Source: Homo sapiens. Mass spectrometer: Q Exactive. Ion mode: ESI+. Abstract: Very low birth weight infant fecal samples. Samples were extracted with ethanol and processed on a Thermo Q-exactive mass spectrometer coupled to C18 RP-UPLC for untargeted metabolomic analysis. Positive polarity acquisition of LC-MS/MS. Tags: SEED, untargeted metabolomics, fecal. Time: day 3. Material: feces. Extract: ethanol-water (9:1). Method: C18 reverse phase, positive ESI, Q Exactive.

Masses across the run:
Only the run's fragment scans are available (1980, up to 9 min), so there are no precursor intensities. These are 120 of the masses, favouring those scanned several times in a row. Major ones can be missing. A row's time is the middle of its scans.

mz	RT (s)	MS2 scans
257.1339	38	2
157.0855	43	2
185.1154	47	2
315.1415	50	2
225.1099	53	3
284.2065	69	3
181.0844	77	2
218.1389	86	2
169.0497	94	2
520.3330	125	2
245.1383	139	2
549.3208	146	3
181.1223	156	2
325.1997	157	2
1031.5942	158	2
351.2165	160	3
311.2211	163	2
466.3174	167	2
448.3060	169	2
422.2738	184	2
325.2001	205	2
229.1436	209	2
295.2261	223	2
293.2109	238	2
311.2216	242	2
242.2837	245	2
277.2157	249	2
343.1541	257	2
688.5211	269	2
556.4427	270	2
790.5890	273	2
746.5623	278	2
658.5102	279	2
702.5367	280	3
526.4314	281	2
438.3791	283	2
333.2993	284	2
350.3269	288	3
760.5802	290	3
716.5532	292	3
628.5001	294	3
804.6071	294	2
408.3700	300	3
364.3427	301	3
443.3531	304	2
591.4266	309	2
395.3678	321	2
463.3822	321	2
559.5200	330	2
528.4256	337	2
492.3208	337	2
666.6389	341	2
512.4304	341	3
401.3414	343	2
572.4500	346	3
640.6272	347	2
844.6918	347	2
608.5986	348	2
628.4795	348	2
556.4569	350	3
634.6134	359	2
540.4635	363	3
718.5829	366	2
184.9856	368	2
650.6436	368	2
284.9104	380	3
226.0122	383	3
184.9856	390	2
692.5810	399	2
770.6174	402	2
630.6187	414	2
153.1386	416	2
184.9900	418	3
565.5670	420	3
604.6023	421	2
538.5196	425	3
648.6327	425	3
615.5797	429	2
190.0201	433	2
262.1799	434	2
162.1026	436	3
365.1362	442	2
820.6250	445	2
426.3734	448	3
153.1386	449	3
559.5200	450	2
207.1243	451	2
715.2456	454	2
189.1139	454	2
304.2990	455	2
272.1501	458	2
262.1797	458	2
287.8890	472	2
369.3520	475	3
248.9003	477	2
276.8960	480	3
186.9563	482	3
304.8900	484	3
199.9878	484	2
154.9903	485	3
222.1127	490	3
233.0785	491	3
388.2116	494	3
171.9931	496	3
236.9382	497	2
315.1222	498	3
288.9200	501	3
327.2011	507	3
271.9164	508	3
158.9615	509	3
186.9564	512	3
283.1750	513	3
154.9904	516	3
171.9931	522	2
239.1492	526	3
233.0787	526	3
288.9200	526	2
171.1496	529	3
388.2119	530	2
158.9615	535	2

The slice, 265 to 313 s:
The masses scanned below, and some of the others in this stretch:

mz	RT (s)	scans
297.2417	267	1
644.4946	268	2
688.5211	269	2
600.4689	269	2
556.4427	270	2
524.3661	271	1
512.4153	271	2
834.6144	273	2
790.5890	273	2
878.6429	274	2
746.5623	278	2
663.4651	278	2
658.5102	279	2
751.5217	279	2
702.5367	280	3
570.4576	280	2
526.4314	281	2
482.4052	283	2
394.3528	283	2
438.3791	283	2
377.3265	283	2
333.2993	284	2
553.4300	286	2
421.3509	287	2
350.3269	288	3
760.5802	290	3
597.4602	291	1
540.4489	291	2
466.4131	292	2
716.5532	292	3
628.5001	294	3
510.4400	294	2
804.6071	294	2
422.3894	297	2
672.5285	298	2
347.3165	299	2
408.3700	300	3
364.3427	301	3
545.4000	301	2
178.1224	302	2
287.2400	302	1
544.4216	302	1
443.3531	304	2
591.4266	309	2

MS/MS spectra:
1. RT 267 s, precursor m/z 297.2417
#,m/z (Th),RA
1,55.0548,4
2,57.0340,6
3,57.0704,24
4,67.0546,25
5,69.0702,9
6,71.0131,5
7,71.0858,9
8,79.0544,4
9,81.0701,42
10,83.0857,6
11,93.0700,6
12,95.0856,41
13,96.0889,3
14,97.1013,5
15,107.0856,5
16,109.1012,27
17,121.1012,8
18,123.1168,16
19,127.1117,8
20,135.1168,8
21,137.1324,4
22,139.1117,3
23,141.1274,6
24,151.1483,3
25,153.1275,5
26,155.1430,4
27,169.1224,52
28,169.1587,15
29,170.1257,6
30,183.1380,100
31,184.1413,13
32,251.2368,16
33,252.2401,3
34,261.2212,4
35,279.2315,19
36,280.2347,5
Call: The ion is C18H33O3+.
Peaks: 279.2315 = C18H31O2+ (H2O lost); 251.2368 = C17H31O+ (CH2O2 lost); 183.1380 = C11H19O2+; 169.1587 = C11H21O+; 169.1224 = C10H17O2+; 155.1430 = C10H19O+; 153.1275 = C10H17O+; 141.1274 = C9H17O+; 137.1324 = C10H17+; 135.1168 = C10H15+; 127.1117 = C8H15O+; 123.1168 = C9H15+; 121.1012 = C9H13+; 109.1012 = C8H13+; 107.0856 = C8H11+; 97.1013 = C7H13+; 95.0856 = C7H11+; 93.0700 = C7H9+; 83.0857 = C6H11+; 81.0701 = C6H9+; 71.0858 = C5H11+; 71.0131 = C3H3O2+; 69.0702 = C5H9+; 67.0546 = C5H7+; 57.0704 = C4H9+; 57.0340 = C3H5O+; 55.0548 = C4H7+

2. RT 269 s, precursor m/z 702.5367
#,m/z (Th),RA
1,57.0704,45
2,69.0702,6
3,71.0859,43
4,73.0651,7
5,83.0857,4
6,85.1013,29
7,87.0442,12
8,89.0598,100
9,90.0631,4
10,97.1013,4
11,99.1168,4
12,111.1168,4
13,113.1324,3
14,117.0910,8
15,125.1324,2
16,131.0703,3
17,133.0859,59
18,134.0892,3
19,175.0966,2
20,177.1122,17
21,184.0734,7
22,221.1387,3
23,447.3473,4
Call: Ion C35H76NO12+, likely [M+NH4]+ of C35H72O12; structure open. Class: Organooxygen compounds.
Peaks: 177.1122 = C8H17O4+; 133.0859 = C6H13O3+; 117.0910 = C6H13O2+; 111.1168 = C8H15+; 97.1013 = C7H13+; 89.0598 = C4H9O2+; 87.0442 = C4H7O2+; 85.1013 = C6H13+; 73.0651 = C4H9O+; 71.0859 = C5H11+; 69.0702 = C5H9+; 57.0704 = C4H9+

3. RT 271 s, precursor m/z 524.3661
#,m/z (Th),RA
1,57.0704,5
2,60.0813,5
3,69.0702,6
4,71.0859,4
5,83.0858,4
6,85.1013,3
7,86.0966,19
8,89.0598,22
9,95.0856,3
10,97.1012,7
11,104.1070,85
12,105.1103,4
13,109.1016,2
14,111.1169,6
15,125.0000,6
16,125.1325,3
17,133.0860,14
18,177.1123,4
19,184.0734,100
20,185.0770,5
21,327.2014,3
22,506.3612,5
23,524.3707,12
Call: The ion is C26H55NO7P+. Class: Glycerophospholipids.
Peaks: 524.3707 = C26H55NO7P+ precursor; 506.3612 = C26H53NO6P+ (H2O lost); 184.0734 = C5H15NO4P+; 125.0000 = C2H6O4P+; 111.1169 = C8H15+; 104.1070 = C5H14NO+; 97.1012 = C7H13+; 86.0966 = C5H12N+; 69.0702 = C5H9+; 60.0813 = C3H10N+; 57.0704 = C4H9+

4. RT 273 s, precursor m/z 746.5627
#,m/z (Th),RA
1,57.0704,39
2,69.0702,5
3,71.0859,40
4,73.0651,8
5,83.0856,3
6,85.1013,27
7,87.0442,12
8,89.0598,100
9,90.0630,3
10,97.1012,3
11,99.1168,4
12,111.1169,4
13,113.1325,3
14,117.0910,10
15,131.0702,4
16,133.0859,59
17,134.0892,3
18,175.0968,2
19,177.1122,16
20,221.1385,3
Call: Ion C37H80NO13+, likely [M+NH4]+ of C37H76O13; structure open. Class: Organooxygen compounds.
Peaks: 177.1122 = C8H17O4+; 133.0859 = C6H13O3+; 117.0910 = C6H13O2+; 89.0598 = C4H9O2+; 87.0442 = C4H7O2+; 85.1013 = C6H13+; 73.0651 = C4H9O+; 71.0859 = C5H11+; 69.0702 = C5H9+; 57.0704 = C4H9+

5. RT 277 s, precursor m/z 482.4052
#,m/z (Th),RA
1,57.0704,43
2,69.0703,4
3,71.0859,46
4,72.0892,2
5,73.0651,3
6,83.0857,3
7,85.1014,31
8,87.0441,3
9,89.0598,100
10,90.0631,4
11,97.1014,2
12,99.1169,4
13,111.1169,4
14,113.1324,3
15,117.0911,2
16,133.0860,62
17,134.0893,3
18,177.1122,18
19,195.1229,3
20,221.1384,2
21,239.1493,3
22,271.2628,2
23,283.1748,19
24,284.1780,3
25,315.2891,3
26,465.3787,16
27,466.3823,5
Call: Ion C25H56NO7+, likely [M+NH4]+ of C25H52O7; structure open. Class: Organooxygen compounds.
Peaks: 465.3787 = C25H53O7+ (NH3 lost); 283.1748 = C12H27O7+; 111.1169 = C8H15+; 99.1169 = C7H15+; 85.1014 = C6H13+; 71.0859 = C5H11+; 69.0703 = C5H9+; 57.0704 = C4H9+

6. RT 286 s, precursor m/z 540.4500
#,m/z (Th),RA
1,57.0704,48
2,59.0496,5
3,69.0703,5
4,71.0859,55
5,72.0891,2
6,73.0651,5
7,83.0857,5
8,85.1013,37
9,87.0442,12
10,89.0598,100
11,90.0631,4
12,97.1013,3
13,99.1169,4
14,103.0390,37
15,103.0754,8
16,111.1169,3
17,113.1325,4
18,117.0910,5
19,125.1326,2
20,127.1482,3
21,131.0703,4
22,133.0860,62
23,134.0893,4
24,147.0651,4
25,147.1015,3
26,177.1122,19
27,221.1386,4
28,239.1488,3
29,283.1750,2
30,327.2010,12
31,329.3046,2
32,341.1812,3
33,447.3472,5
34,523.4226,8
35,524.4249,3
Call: Ion C28H62NO8+, likely [M+NH4]+ of C28H58O8; structure open. Class: Organooxygen compounds.
Peaks: 523.4226 = C28H59O8+ (NH3 lost); 327.2010 = C14H31O8+; 147.0651 = C6H11O4+; 131.0703 = C6H11O3+; 117.0910 = C6H13O2+; 103.0754 = C5H11O2+; 103.0390 = C4H7O3+; 99.1169 = C7H15+; 87.0442 = C4H7O2+; 85.1013 = C6H13+; 83.0857 = C6H11+; 73.0651 = C4H9O+; 71.0859 = C5H11+; 69.0703 = C5H9+; 59.0496 = C3H7O+; 57.0704 = C4H9+
Structure candidates for C28H58O8 [M+NH4]+, most likely first: CCCCCCCCCCCCCCOCCOCCOCCOCCOCCOCCOCCO (0.48); other (0.52)

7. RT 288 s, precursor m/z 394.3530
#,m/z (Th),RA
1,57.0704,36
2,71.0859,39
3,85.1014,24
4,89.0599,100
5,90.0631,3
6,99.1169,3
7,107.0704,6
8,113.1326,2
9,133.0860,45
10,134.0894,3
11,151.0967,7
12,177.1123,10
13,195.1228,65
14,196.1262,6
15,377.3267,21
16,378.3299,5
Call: Ion C21H48NO5+, likely [M+NH4]+ of C21H44O5; structure open. Class: Organooxygen compounds.
Peaks: 377.3267 = C21H45O5+ (NH3 lost); 195.1228 = C8H19O5+; 151.0967 = C6H15O4+; 107.0704 = C4H11O3+; 85.1014 = C6H13+; 71.0859 = C5H11+; 57.0704 = C4H9+

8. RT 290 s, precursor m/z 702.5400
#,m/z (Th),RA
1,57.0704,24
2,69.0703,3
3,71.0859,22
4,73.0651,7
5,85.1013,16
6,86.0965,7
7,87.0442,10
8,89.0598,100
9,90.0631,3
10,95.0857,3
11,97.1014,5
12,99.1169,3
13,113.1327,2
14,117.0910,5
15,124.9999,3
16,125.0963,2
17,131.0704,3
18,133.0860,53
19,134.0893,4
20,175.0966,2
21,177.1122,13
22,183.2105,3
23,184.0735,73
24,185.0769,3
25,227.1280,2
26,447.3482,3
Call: Level 4: C39H77NO7P+.
Peaks: 184.0735 = C5H15NO4P+; 117.0910 = C6H13O2+; 97.1014 = C7H13+; 87.0442 = C4H7O2+; 86.0965 = C5H12N+; 85.1013 = C6H13+; 73.0651 = C4H9O+; 71.0859 = C5H11+; 57.0704 = C4H9+

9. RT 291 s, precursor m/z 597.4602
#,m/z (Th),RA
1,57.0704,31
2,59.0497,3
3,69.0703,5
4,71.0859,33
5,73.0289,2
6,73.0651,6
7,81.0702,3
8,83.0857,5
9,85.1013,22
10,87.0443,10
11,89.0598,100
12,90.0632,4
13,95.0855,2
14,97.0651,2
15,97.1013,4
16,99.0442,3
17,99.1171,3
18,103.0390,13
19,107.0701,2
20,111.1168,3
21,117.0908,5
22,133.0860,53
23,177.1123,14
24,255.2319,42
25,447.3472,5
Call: Ion C31H65O10+, likely [M+H]+ of C31H64O10; structure open. Class: Organooxygen compounds.
Peaks: 255.2319 = C16H31O2+; 177.1123 = C8H17O4+; 133.0860 = C6H13O3+; 117.0908 = C6H13O2+; 103.0390 = C4H7O3+; 89.0598 = C4H9O2+; 87.0443 = C4H7O2+; 85.1013 = C6H13+; 83.0857 = C6H11+; 73.0651 = C4H9O+; 71.0859 = C5H11+; 69.0703 = C5H9+; 57.0704 = C4H9+
Structure candidates for C31H64O10 [M+H]+, most likely first: CCCCCCCCCCCCCOCCOCCOCCOCCOCCOCCOCCOCCOCCO (0.29); CC(C)CCCCCCCCCCOCCOCCOCCOCCOCCOCCOCCOCCOCCO (0.06); CCCCCCCCCCC(C)COCCOCCOCCOCCOCCOCCOCCOCCOCCO (0.03); other (0.62)

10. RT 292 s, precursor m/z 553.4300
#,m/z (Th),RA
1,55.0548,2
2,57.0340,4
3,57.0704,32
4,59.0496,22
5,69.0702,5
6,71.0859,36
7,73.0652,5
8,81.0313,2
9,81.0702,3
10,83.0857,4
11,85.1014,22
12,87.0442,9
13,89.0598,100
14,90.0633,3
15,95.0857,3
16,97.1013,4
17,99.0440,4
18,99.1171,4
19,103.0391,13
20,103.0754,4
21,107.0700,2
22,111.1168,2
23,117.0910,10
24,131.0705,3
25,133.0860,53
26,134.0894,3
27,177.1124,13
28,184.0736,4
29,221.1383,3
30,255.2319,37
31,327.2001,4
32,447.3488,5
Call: Ion C29H61O9+, likely [M+H]+ of C29H60O9; structure open. Class: Organooxygen compounds.
Peaks: 327.2001 = C14H31O8+; 255.2319 = C16H31O2+; 177.1124 = C8H17O4+; 133.0860 = C6H13O3+; 117.0910 = C6H13O2+; 103.0754 = C5H11O2+; 103.0391 = C4H7O3+; 97.1013 = C7H13+; 89.0598 = C4H9O2+; 87.0442 = C4H7O2+; 85.1014 = C6H13+; 73.0652 = C4H9O+; 71.0859 = C5H11+; 69.0702 = C5H9+; 59.0496 = C3H7O+; 57.0704 = C4H9+
Structure candidates for C29H60O9 [M+H]+, most likely first: CCCCCCCCCCCCCOCCOCCOCCOCCOCCOCCOCCOCCO (0.27); CCCCCCC(C)CCCCCOCCOCCOCCOCCOCCOCCOCCOCCO (in silico) (0.03); other (0.70)

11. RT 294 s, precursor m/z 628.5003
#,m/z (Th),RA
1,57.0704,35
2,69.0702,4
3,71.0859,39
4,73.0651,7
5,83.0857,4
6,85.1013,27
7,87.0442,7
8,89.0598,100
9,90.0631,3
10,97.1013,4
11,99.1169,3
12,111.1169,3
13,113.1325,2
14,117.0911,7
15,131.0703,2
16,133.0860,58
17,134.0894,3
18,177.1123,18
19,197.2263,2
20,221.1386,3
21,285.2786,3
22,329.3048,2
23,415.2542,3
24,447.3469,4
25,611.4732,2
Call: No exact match. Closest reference: Polidocanol, CCCCCCCCCCCCOCCOCCOCCOCCOCCOCCOCCOCCOCCO ([M+NH4]+ 600.4681), shifted by +28.0313 (+C2H4). Formula C32H66O10, [M+NH4]+. Reads as C2H4 more (chain two carbons longer, or two methyls).
Peaks: 611.4732 = C32H67O10+ (NH3 lost); 415.2542 = C18H39O10+; 329.3048 = C20H41O3+; 285.2786 = C18H37O2+; 221.1386 = C10H21O5+; 197.2263 = C14H29+; 177.1123 = C8H17O4+; 133.0860 = C6H13O3+; 131.0703 = C6H11O3+; 117.0911 = C6H13O2+; 113.1325 = C8H17+; 111.1169 = C8H15+; 99.1169 = C7H15+; 97.1013 = C7H13+; 89.0598 = C4H9O2+; 87.0442 = C4H7O2+; 85.1013 = C6H13+; 83.0857 = C6H11+; 73.0651 = C4H9O+; 71.0859 = C5H11+; 69.0702 = C5H9+; 57.0704 = C4H9+

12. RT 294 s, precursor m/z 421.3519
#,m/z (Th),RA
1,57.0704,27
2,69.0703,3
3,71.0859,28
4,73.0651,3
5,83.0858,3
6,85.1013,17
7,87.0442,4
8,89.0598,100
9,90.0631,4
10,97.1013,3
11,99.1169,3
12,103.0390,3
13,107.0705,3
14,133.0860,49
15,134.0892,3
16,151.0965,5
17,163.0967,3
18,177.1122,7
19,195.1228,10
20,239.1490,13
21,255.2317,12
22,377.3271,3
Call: Ion C23H49O6+, likely [M+H]+ of C23H48O6; structure open. Class: Organooxygen compounds.
Peaks: 239.1490 = C10H23O6+; 195.1228 = C8H19O5+; 151.0965 = C6H15O4+; 87.0442 = C4H7O2+; 85.1013 = C6H13+; 71.0859 = C5H11+; 57.0704 = C4H9+
Structure candidates for C23H48O6 [M+H]+, most likely first: 2-[2-[2-[2-(2-tridecoxyethoxy)ethoxy]ethoxy]ethoxy]ethanol, CCCCCCCCCCCCCOCCOCCOCCOCCOCCO (0.48); other (0.52)

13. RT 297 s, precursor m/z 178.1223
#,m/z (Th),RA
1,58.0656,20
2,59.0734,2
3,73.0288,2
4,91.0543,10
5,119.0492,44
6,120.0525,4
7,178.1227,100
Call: The ion is C11H16NO+. Class: Benzene and substituted derivatives.
Peaks: 178.1227 = C11H16NO+ precursor; 119.0492 = C8H7O+ (C3H9N lost); 91.0543 = C7H7+ (C4H9NO lost); 58.0656 = C3H8N+
Structure candidates for C11H16NO [M]+, most likely first: (3-formylphenyl)methyl-trimethylazanium, C[N+](C)(C)Cc1cccc(C=O)c1 (0.34); (2-formylphenyl)methyl-trimethylazanium, C[N+](C)(C)Cc1ccccc1C=O (0.27); trimethyl(phenacyl)azanium, C[N+](C)(C)CC(=O)c1ccccc1 (0.16); (4-formylphenyl)methyl-trimethylazanium, C[N+](C)(C)Cc1ccc(C=O)cc1 (0.04); other (0.19)

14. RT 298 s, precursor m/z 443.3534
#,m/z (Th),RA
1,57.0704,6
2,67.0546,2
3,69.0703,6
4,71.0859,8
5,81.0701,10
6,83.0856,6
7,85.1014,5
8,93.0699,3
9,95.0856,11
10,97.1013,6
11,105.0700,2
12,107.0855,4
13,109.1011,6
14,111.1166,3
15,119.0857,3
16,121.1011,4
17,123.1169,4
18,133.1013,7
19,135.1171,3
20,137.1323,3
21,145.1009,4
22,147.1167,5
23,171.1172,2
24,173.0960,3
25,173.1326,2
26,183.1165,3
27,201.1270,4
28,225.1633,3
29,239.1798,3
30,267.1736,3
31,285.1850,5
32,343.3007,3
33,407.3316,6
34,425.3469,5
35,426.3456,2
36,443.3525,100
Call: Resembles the [M+H-H2O]+ spectrum of cholestan-6-oxo-3,5-diol (LMST01010126) (CC(C)CCCC(C)C1CCC2C3CC(=O)C4(O)CC(O)CCC4(C)C3CCC12C, m/z 401.3414); the precursor differs by +C2H2O. That gives C29H47O3+. The formula is firmer than the structure.
Peaks: 443.3525 = C29H47O3+ precursor; 407.3316 = C29H43O+ (2 H2O lost); 225.1633 = C17H21+; 201.1270 = C14H17O+; 173.1326 = C13H17+; 173.0960 = C12H13O+; 171.1172 = C13H15+; 147.1167 = C11H15+; 145.1009 = C11H13+; 135.1171 = C10H15+; 133.1013 = C10H13+; 123.1169 = C9H15+; 121.1011 = C9H13+; 119.0857 = C9H11+; 111.1166 = C8H15+; 109.1011 = C8H13+; 107.0855 = C8H11+; 105.0700 = C8H9+; 97.1013 = C7H13+; 95.0856 = C7H11+; 93.0699 = C7H9+; 83.0856 = C6H11+; 81.0701 = C6H9+; 71.0859 = C5H11+; 69.0703 = C5H9+; 67.0546 = C5H7+; 57.0704 = C4H9+

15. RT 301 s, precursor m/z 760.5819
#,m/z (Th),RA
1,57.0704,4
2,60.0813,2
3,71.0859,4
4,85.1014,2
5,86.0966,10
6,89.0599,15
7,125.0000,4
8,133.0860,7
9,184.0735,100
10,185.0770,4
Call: Level 3: PC 34:1 | C42H82NO8P | [M+H]+.
Peaks: 184.0735 = C5H15NO4P+; 125.0000 = C2H6O4P+; 86.0966 = C5H12N+

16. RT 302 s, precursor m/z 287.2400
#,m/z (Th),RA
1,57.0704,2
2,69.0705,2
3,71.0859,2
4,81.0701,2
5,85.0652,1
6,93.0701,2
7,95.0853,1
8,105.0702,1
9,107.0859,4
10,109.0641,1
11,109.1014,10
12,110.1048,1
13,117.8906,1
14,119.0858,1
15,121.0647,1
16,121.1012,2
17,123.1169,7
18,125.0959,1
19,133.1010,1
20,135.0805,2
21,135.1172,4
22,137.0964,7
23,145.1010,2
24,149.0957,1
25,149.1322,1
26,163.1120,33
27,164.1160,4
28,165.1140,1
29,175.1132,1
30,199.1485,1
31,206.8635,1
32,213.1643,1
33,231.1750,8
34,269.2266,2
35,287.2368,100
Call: Low-mass fragments fit 71.0859 C5H11+, 69.0705 C5H9+.

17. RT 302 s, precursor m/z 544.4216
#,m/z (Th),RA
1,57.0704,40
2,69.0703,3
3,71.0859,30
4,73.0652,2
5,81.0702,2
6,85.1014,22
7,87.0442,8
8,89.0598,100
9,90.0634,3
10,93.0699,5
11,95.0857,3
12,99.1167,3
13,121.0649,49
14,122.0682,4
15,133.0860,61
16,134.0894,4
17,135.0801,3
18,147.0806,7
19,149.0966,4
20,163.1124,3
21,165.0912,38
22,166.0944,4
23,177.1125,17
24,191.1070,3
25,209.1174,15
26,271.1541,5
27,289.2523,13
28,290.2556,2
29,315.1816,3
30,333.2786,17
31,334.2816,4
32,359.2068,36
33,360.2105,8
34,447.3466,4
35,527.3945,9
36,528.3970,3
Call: Ion C30H58NO7+, likely [M+NH4]+ of C30H54O7; structure open. Class: Benzene and substituted derivatives.
Peaks: 527.3945 = C30H55O7+ (NH3 lost); 359.2068 = C18H31O7+; 289.2523 = C20H33O+; 271.1541 = C14H23O5+; 209.1174 = C12H17O3+; 165.0912 = C10H13O2+; 147.0806 = C10H11O+; 121.0649 = C8H9O+; 93.0699 = C7H9+; 87.0442 = C4H7O2+; 85.1014 = C6H13+; 71.0859 = C5H11+; 57.0704 = C4H9+

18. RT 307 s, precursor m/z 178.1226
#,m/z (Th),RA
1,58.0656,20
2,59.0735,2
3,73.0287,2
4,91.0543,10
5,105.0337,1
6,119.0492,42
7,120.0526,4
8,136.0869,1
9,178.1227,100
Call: The ion is C11H16NO+. Class: Benzene and substituted derivatives.
Peaks: 178.1227 = C11H16NO+ precursor; 119.0492 = C8H7O+ (C3H9N lost); 91.0543 = C7H7+ (C4H9NO lost); 58.0656 = C3H8N+
Structure candidates for C11H16NO [M]+, most likely first: (3-formylphenyl)methyl-trimethylazanium, C[N+](C)(C)Cc1cccc(C=O)c1 (0.34); (2-formylphenyl)methyl-trimethylazanium, C[N+](C)(C)Cc1ccccc1C=O (0.27); trimethyl(phenacyl)azanium, C[N+](C)(C)CC(=O)c1ccccc1 (0.16); (4-formylphenyl)methyl-trimethylazanium, C[N+](C)(C)Cc1ccc(C=O)cc1 (0.04); other (0.19)

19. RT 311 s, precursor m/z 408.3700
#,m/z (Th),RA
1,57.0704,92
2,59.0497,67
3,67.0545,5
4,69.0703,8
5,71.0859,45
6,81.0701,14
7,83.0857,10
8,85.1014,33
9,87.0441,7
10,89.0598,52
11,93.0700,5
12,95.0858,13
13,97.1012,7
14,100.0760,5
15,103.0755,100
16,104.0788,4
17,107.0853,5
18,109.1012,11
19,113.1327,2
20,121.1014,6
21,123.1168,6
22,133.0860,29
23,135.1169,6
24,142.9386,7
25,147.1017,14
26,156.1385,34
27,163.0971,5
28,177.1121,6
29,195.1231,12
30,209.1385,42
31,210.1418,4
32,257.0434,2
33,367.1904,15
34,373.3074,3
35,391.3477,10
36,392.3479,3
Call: The ion is C22H50NO5+. Class: Organooxygen compounds.
Peaks: 209.1385 = C9H21O5+; 195.1231 = C8H19O5+; 163.0971 = C7H15O4+; 156.1385 = C9H18NO+; 147.1017 = C7H15O3+; 135.1169 = C10H15+; 123.1168 = C9H15+; 121.1014 = C9H13+; 109.1012 = C8H13+; 107.0853 = C8H11+; 103.0755 = C5H11O2+; 97.1012 = C7H13+; 95.0858 = C7H11+; 93.0700 = C7H9+; 87.0441 = C4H7O2+; 85.1014 = C6H13+; 83.0857 = C6H11+; 81.0701 = C6H9+; 71.0859 = C5H11+; 69.0703 = C5H9+; 67.0545 = C5H7+; 59.0497 = C3H7O+; 57.0704 = C4H9+

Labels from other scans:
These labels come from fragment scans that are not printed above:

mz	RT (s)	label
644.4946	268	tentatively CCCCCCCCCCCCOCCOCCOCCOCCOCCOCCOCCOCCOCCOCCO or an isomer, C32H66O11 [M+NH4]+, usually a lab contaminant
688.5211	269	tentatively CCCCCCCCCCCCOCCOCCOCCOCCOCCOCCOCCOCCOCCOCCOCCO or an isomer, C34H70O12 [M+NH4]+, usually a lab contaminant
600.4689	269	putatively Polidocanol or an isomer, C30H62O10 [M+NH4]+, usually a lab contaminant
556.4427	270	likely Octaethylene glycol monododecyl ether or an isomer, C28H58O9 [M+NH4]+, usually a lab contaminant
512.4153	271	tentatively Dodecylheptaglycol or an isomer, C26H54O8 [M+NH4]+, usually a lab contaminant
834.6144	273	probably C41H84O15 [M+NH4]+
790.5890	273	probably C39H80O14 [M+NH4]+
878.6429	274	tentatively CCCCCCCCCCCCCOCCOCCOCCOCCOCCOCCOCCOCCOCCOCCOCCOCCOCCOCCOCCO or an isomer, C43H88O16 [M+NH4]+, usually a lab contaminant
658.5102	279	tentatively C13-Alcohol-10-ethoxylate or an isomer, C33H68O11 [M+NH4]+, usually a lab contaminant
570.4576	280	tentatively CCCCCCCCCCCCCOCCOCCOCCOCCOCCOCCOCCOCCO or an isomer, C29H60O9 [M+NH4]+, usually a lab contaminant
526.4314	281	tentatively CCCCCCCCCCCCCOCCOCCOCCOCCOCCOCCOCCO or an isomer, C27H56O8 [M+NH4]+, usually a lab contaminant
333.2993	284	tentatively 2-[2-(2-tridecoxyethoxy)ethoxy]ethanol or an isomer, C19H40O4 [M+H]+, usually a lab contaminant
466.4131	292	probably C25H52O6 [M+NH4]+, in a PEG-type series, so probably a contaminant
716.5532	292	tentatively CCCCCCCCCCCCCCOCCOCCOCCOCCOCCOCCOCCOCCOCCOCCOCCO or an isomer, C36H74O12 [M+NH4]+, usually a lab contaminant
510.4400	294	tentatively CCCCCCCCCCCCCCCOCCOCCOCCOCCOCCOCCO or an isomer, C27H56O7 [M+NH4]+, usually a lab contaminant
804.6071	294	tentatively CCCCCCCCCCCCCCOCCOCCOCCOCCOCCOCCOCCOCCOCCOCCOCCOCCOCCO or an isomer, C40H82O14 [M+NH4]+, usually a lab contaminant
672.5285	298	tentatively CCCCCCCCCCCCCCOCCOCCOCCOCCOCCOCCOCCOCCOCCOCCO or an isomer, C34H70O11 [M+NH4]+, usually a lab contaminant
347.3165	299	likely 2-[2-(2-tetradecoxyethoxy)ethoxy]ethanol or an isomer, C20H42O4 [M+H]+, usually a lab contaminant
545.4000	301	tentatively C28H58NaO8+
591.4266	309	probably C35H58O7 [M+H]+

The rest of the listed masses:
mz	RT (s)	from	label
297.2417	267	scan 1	C18H33O3+
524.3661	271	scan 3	C26H55NO7P+
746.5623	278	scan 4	probably C37H76O13 [M+NH4]+
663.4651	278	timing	probably [M+Na]+ of the molecule that gives 658.5102 (tentatively C13-Alcohol-10-ethoxylate or an isomer), usually a lab contaminant
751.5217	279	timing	probably [M+Na]+ of the molecule that gives 746.5623 (C37H76O13)
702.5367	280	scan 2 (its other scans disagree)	probably C35H72O12 [M+NH4]+
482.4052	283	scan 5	probably C25H52O7 [M+NH4]+, in a PEG-type series, so probably a contaminant
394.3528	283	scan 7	probably C21H44O5 [M+NH4]+, in a PEG-type series, so probably a contaminant
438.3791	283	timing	probably [M+NH4]+ of the molecule that gives 421.3509 (C23H48O6), in a PEG-type series, so probably a contaminant
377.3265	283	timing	probably [M+H]+ of the molecule that gives 394.3528 (C21H44O5), in a PEG-type series, so probably a contaminant
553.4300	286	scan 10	probably C29H60O9 [M+H]+, in a PEG-type series, so probably a contaminant
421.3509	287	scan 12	probably C23H48O6 [M+H]+, in a PEG-type series, so probably a contaminant
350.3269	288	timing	probably [M+NH4]+ of the molecule that gives 333.2993 (tentatively 2-[2-(2-tridecoxyethoxy)ethoxy]ethanol or an isomer), usually a lab contaminant
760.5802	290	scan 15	PC 34:1, C42H82NO8P [M+H]+, though it lies in a PEG-type series
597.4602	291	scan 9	probably C31H64O10 [M+H]+, in a PEG-type series, so probably a contaminant
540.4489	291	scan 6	probably C28H58O8 [M+NH4]+, in a PEG-type series, so probably a contaminant
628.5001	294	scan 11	probably C32H66O10 [M+NH4]+, in a PEG-type series, so probably a contaminant
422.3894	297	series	likely an ethoxylated polymer, one of a series with steps of C2H4O
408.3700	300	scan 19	C22H50NO5+, in a PEG-type series, so probably a contaminant
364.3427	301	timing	probably [M+NH4]+ of the molecule that gives 347.3165 (likely 2-[2-(2-tetradecoxyethoxy)ethoxy]ethanol or an isomer), usually a lab contaminant
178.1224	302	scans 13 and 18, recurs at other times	C11H16NO+ (perhaps background, or a peak's tail)
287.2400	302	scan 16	no label
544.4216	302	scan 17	probably C30H54O7 [M+NH4]+
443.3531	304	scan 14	C29H47O3+

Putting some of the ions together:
- At 278 s, 2 masses probably come from one molecule, C37H76O13: 746.5623 [M+NH4]+ and 751.5217 [M+Na]+.
- At 279 s, 2 masses probably come from one molecule, tentatively C13-Alcohol-10-ethoxylate or an isomer (C33H68O11), usually a lab contaminant: 658.5102 [M+NH4]+ and 663.4651 [M+Na]+.
- At 283 s, 2 masses probably come from one molecule, C21H44O5, in a PEG-type series, so probably a contaminant: 394.3528 [M+NH4]+ and 377.3265 [M+H]+.
- At 284 s, 2 masses probably come from one molecule, tentatively 2-[2-(2-tridecoxyethoxy)ethoxy]ethanol or an isomer (C19H40O4), usually a lab contaminant: 333.2993 [M+H]+ and 350.3269 [M+NH4]+.
- At 287 s, 2 masses probably come from one molecule, C23H48O6, in a PEG-type series, so probably a contaminant: 421.3509 [M+H]+ and 438.3791 [M+NH4]+.
- At 299 s, 2 masses probably come from one molecule, likely 2-[2-(2-tetradecoxyethoxy)ethoxy]ethanol or an isomer (C20H42O4), usually a lab contaminant: 347.3165 [M+H]+ and 364.3427 [M+NH4]+.